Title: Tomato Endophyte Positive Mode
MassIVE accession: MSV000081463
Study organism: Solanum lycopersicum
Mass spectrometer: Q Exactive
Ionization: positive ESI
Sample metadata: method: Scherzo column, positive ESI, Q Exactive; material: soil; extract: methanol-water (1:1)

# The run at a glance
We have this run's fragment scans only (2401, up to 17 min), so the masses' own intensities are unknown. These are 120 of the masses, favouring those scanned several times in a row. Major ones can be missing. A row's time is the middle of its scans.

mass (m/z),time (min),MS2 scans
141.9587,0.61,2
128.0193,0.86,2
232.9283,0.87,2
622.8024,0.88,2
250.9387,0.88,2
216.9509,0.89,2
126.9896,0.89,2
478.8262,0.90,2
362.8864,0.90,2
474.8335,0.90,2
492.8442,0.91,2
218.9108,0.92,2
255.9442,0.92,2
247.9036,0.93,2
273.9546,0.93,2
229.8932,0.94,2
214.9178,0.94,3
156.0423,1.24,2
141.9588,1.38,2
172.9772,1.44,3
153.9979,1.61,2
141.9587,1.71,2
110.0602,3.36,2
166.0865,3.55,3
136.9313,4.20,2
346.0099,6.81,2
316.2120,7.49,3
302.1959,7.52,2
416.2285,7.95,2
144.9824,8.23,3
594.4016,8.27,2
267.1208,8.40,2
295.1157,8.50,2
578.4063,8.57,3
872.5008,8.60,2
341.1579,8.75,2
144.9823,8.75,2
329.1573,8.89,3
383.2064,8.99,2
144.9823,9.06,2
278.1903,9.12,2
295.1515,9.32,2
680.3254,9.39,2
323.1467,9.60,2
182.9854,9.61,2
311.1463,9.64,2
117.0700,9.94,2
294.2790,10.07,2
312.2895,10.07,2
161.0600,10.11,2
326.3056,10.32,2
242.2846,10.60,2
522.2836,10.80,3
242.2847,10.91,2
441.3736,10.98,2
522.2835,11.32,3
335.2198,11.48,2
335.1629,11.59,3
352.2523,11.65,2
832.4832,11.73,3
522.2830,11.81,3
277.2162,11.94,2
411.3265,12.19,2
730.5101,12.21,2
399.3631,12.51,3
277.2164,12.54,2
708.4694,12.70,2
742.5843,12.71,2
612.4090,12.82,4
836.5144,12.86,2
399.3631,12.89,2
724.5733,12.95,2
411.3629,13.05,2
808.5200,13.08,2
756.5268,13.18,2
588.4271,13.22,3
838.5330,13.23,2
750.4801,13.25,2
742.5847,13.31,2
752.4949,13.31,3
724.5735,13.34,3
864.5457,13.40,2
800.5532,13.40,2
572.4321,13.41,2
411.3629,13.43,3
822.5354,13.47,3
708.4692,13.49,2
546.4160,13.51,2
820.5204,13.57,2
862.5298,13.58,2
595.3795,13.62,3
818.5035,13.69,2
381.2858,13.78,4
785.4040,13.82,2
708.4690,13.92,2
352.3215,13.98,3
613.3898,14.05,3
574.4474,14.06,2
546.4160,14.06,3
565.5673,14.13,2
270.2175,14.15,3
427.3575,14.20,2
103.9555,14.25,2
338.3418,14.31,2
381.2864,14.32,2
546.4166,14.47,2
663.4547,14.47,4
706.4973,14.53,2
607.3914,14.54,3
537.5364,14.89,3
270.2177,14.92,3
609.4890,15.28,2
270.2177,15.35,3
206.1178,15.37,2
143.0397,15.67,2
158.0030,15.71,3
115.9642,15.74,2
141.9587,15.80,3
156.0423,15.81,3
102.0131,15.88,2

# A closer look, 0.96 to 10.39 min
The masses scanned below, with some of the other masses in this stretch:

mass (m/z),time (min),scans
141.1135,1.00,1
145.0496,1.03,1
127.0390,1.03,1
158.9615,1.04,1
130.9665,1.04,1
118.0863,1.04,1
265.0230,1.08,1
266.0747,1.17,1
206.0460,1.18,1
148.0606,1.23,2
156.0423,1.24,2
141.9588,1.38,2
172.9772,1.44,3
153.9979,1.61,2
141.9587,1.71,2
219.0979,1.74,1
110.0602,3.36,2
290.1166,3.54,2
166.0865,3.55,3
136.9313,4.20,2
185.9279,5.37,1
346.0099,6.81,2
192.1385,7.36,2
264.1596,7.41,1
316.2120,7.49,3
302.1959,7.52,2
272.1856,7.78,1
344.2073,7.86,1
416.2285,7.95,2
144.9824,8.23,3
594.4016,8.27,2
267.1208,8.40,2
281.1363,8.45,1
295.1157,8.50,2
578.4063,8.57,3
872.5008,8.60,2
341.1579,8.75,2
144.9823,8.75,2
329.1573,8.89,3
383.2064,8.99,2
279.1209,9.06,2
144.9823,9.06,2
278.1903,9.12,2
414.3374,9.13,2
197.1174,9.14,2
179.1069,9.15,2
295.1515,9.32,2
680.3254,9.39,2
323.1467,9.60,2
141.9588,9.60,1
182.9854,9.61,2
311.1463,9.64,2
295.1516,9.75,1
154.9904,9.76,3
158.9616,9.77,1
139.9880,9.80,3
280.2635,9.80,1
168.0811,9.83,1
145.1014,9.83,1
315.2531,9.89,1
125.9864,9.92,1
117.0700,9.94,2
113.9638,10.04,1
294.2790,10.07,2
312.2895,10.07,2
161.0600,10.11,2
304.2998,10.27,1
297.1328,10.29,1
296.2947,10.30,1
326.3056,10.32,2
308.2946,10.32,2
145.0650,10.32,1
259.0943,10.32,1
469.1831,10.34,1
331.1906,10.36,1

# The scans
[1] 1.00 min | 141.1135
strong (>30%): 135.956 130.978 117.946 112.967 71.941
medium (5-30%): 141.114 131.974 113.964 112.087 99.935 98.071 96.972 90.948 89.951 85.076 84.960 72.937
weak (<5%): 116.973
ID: The ion is C6H13N4+. Some main peaks are unassigned, so the spectrum may be mixed.

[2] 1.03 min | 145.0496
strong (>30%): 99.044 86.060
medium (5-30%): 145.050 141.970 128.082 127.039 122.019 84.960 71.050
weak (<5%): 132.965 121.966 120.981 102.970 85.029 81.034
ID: Ion formula probably C6H9O4+. Some main peaks are unassigned, so the spectrum may be mixed.

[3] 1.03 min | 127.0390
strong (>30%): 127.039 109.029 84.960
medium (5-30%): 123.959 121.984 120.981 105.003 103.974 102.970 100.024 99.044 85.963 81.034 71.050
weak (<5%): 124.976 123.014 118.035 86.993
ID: The ion is C6H7O3+.

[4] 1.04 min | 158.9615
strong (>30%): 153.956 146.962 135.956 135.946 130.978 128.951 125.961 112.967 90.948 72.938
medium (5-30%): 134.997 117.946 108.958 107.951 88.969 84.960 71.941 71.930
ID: Reads as salt cluster ion.

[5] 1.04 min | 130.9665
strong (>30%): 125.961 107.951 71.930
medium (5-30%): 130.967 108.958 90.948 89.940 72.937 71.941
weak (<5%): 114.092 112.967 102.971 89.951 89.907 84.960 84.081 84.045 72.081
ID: Reads as inorganic or metal-containing ion.

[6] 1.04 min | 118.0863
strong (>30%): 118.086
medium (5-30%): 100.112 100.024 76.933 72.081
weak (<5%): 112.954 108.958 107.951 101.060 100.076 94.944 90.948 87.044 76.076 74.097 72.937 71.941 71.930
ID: The ion is C5H12NO2+.

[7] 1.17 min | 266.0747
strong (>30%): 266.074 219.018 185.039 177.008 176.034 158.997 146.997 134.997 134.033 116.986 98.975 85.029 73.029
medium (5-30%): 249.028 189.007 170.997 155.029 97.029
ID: Ion formula probably C9H13N3NaO5+.

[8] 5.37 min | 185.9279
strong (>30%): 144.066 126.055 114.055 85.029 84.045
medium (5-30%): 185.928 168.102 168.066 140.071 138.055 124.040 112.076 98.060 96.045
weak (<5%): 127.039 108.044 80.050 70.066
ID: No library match. No formula scored well.

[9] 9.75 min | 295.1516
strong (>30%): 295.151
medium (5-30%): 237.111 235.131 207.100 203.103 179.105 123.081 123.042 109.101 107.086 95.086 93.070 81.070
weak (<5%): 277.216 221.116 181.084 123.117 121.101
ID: Ion formula probably C14H24NaO5+.
Peak formulas, by exact mass:
  81.070: C6H9+
  93.070: C7H9+
  95.086: C7H11+
  107.086: C8H11+
  109.101: C8H13+
  121.101: C9H13+
  123.042: C5H8NaO2+
  123.081: C8H11O+
  123.117: C9H15+
  179.105: C9H16NaO2+
  181.084: C8H14NaO3+
  203.103: C11H16NaO2+ (C3H8O3 lost)
  207.100: C10H16NaO3+ (C4H8O2 lost)
  235.131: C12H20NaO3+ (C2H4O2 lost)
  295.151: precursor

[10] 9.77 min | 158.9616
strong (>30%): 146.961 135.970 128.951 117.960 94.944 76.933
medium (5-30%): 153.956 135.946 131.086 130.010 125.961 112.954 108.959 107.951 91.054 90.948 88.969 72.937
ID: Reads as salt cluster ion.

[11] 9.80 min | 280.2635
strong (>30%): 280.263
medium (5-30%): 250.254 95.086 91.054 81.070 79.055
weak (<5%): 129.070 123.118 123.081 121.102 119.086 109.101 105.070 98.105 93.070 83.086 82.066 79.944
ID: Tentatively the lipid SPB 18:2;O2 (C18H35NO2, [M+H-H2O]+).
Peak formulas, by exact mass:
  79.055: C6H7+
  81.070: C6H9+
  82.066: C5H8N+
  83.086: C6H11+
  91.054: C7H7+
  93.070: C7H9+
  95.086: C7H11+
  105.070: C8H9+
  109.101: C8H13+
  119.086: C9H11+
  121.102: C9H13+
  123.081: C8H11O+
  123.118: C9H15+
  250.254: C17H32N+ (CH2O lost)
  280.263: precursor

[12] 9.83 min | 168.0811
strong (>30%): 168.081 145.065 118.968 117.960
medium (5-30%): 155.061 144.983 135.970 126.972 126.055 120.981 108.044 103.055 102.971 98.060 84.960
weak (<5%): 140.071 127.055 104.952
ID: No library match. No formula scored well. By mass alone: 127.055 C10H7+.

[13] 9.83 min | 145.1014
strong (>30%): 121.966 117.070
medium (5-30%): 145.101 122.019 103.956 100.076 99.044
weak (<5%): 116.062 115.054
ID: Ion formula probably C11H13+. May be an in-source fragment. Some main peaks are unassigned, so the spectrum may be mixed.

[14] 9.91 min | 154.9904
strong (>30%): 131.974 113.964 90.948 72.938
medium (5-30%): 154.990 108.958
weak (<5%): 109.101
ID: Reads as inorganic or metal-containing ion.

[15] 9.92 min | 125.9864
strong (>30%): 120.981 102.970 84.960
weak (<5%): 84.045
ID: Reads as calcium adduct ion (CaC3H4NO2+).

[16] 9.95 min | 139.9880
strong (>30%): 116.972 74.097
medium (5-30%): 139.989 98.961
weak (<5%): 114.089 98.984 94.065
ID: Reads as inorganic or metal-containing ion.

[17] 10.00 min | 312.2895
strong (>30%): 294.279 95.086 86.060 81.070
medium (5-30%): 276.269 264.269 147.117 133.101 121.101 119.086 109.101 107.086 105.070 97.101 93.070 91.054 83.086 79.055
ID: Tentatively the lipid SPB 19:2;O2 (C19H37NO2, [M+H]+).
Peak formulas, by exact mass:
  79.055: C6H7+
  81.070: C6H9+
  83.086: C6H11+
  86.060: C4H8NO+
  91.054: C7H7+
  93.070: C7H9+
  95.086: C7H11+
  97.101: C7H13+
  105.070: C8H9+
  107.086: C8H11+
  109.101: C8H13+
  119.086: C9H11+
  121.101: C9H13+
  133.101: C10H13+
  147.117: C11H15+
  264.269: C18H34N+ (CH4O2 lost)
  276.269: C19H34N+ (2 H2O lost)
  294.279: C19H36NO+ (H2O lost)

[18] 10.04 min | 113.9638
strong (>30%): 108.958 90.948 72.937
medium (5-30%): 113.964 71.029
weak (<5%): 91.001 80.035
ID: Reads as iron adduct ion (FeC2H4NO+).

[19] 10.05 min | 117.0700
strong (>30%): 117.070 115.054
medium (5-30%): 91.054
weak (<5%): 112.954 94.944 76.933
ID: The ion is C9H9+.

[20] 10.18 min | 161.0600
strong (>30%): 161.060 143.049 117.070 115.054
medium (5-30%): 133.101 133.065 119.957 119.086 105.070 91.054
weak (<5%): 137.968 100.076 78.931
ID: C10H9O2+; most likely C10H8O2 as [M+H]+. No structure assigned.
Peak formulas, by exact mass:
  91.054: C7H7+ (C3H2O2 lost)
  105.070: C8H9+ (C2O2 lost)
  115.054: C9H7+ (CH2O2 lost)
  117.070: C9H9+ (CO2 lost)
  133.065: C9H9O+ (CO lost)
  143.049: C10H7O+ (H2O lost)
  161.060: precursor

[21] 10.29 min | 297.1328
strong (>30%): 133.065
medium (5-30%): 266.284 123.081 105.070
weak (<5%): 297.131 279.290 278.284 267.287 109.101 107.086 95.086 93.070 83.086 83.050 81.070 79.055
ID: C15H21O6+; most likely C15H20O6 as [M+H]+. No structure assigned.
Peak formulas, by exact mass:
  81.070: C6H9+
  95.086: C7H11+
  105.070: C8H9+
  123.081: C8H11O+
  133.065: C9H9O+
  297.131: precursor

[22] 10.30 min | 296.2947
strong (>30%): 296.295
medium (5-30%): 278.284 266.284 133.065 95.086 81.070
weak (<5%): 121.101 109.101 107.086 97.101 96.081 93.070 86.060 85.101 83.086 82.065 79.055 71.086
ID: The ion is C19H38NO+.
Peak formulas, by exact mass:
  71.086: C5H11+
  79.055: C6H7+
  81.070: C6H9+
  82.065: C5H8N+
  83.086: C6H11+
  85.101: C6H13+
  86.060: C4H8NO+
  93.070: C7H9+
  95.086: C7H11+
  96.081: C6H10N+
  97.101: C7H13+
  107.086: C8H11+
  109.101: C8H13+
  121.101: C9H13+
  266.284: C18H36N+ (CH2O lost)
  278.284: C19H36N+ (H2O lost)
  296.295: precursor

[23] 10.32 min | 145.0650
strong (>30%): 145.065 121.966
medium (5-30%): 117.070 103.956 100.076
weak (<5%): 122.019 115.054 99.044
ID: The ion is C10H9O+.

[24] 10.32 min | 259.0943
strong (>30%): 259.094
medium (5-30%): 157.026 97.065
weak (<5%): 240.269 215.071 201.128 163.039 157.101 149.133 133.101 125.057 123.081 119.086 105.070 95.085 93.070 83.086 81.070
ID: Ion formula probably C13H16NaO4+.
Peak formulas, by exact mass:
  81.070: C6H9+
  83.086: C6H11+
  93.070: C7H9+
  95.085: C7H11+
  97.065: C6H9O+
  105.070: C8H9+
  119.086: C9H11+
  123.081: C8H11O+
  125.057: C5H10NaO2+
  133.101: C10H13+
  157.026: C8H6NaO2+
  157.101: C12H13+
  163.039: C9H7O3+ (C4H9NaO lost)
  259.094: precursor

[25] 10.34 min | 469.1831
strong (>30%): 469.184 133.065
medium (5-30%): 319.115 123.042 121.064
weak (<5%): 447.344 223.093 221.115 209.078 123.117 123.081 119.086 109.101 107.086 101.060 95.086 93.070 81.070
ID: C24H30NaO8+; most likely C24H30O8 as [M+Na]+. No structure assigned.
Peak formulas, by exact mass:
  81.070: C6H9+
  93.070: C7H9+
  95.086: C7H11+
  101.060: C5H9O2+
  107.086: C8H11+
  109.101: C8H13+
  119.086: C9H11+
  121.064: C8H9O+
  123.042: C5H8NaO2+
  123.081: C8H11O+
  123.117: C9H15+
  133.065: C9H9O+
  209.078: C9H14NaO4+
  221.115: C11H18NaO3+
  223.093: C10H16NaO4+
  319.115: C15H20NaO6+
  469.184: precursor

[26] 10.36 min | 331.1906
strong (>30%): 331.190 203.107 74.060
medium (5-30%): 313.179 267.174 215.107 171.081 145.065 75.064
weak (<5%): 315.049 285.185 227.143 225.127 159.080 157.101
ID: The ion is C20H27O4+.

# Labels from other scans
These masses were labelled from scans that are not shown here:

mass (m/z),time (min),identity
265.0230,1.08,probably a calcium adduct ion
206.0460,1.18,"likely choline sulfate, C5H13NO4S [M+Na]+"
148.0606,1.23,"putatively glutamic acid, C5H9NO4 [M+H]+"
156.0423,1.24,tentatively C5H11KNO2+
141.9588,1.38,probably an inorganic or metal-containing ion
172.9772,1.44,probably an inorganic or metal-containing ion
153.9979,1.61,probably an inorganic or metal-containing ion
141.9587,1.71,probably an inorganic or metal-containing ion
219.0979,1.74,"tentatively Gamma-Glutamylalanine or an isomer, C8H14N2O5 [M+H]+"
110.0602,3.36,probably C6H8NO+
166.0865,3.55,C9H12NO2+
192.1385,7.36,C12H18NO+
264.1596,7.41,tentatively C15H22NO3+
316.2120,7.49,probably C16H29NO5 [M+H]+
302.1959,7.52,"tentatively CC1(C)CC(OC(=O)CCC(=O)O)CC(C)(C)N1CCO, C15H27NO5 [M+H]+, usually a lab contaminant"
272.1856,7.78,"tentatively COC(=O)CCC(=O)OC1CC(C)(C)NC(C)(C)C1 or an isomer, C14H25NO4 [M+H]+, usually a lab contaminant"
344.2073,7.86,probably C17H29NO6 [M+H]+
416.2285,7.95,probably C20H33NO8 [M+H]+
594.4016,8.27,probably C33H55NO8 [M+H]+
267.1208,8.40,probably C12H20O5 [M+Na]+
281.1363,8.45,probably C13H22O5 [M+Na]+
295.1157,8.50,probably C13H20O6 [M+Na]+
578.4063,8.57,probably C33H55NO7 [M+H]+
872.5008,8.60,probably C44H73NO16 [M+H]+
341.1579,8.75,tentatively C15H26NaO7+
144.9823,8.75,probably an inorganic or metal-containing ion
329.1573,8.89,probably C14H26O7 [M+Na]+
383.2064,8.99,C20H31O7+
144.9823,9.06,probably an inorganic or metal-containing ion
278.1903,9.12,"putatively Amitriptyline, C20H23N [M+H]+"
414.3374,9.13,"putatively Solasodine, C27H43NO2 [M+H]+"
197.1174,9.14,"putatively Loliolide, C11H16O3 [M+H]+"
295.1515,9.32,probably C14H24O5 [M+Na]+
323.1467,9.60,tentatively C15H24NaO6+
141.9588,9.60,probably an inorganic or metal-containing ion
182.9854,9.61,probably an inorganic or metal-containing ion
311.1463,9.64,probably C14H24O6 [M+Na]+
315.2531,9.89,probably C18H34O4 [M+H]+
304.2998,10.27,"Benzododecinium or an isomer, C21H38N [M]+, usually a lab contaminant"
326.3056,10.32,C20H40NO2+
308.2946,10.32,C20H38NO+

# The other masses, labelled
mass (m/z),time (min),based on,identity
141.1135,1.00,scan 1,probably C6H13N4+ (the spectrum may be mixed)
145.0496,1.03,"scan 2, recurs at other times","tentatively C6H9O4+ (the spectrum may be mixed) (perhaps background, or a peak's tail)"
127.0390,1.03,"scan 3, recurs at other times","probably C6H7O3+ (perhaps background, or a peak's tail)"
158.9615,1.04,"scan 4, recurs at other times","probably a salt cluster ion (perhaps background, or a peak's tail)"
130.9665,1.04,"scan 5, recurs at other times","probably an inorganic or metal-containing ion (perhaps background, or a peak's tail)"
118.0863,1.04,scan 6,probably C5H12NO2+
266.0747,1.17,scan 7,tentatively C9H13N3NaO5+
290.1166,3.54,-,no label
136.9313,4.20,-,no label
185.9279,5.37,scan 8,no label
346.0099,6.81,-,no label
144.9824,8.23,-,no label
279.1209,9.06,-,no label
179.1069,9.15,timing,probably [M+H-H2O]+ of the molecule that gives 197.1174 (putatively Loliolide)
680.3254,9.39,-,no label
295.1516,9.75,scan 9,tentatively C14H24NaO5+
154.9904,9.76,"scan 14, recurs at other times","probably an inorganic or metal-containing ion (perhaps background, or a peak's tail)"
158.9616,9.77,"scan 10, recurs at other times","probably a salt cluster ion (perhaps background, or a peak's tail)"
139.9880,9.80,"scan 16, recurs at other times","probably an inorganic or metal-containing ion (perhaps background, or a peak's tail)"
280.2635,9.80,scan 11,"tentatively SPB 18:2;O2, C18H35NO2 [M+H-H2O]+"
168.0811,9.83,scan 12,no label
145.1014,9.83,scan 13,tentatively C11H13+ (the spectrum may be mixed)
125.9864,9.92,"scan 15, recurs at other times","probably a calcium adduct ion (perhaps background, or a peak's tail)"
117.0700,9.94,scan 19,probably C9H9+
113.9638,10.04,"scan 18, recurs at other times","probably an iron adduct ion (perhaps background, or a peak's tail)"
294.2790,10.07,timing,probably [M+H-H2O]+ of the molecule that gives 312.2895 (tentatively SPB 19:2;O2)
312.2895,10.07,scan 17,"tentatively SPB 19:2;O2, C19H37NO2 [M+H]+"
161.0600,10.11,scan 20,probably C10H8O2 [M+H]+
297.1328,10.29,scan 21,probably C15H20O6 [M+H]+
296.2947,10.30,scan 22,C19H38NO+
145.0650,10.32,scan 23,probably C10H9O+
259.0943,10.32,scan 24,tentatively C13H16NaO4+
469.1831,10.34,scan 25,probably C24H30O8 [M+Na]+
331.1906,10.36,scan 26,probably C20H27O4+

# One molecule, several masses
- At 9.14 min, 2 masses probably come from one molecule, putatively Loliolide (C11H16O3): 197.1174 [M+H]+ and 179.1069 [M+H-H2O]+.
- At 10.07 min, 2 masses probably come from one molecule, tentatively SPB 19:2;O2 (C19H37NO2): 312.2895 [M+H]+ and 294.2790 [M+H-H2O]+.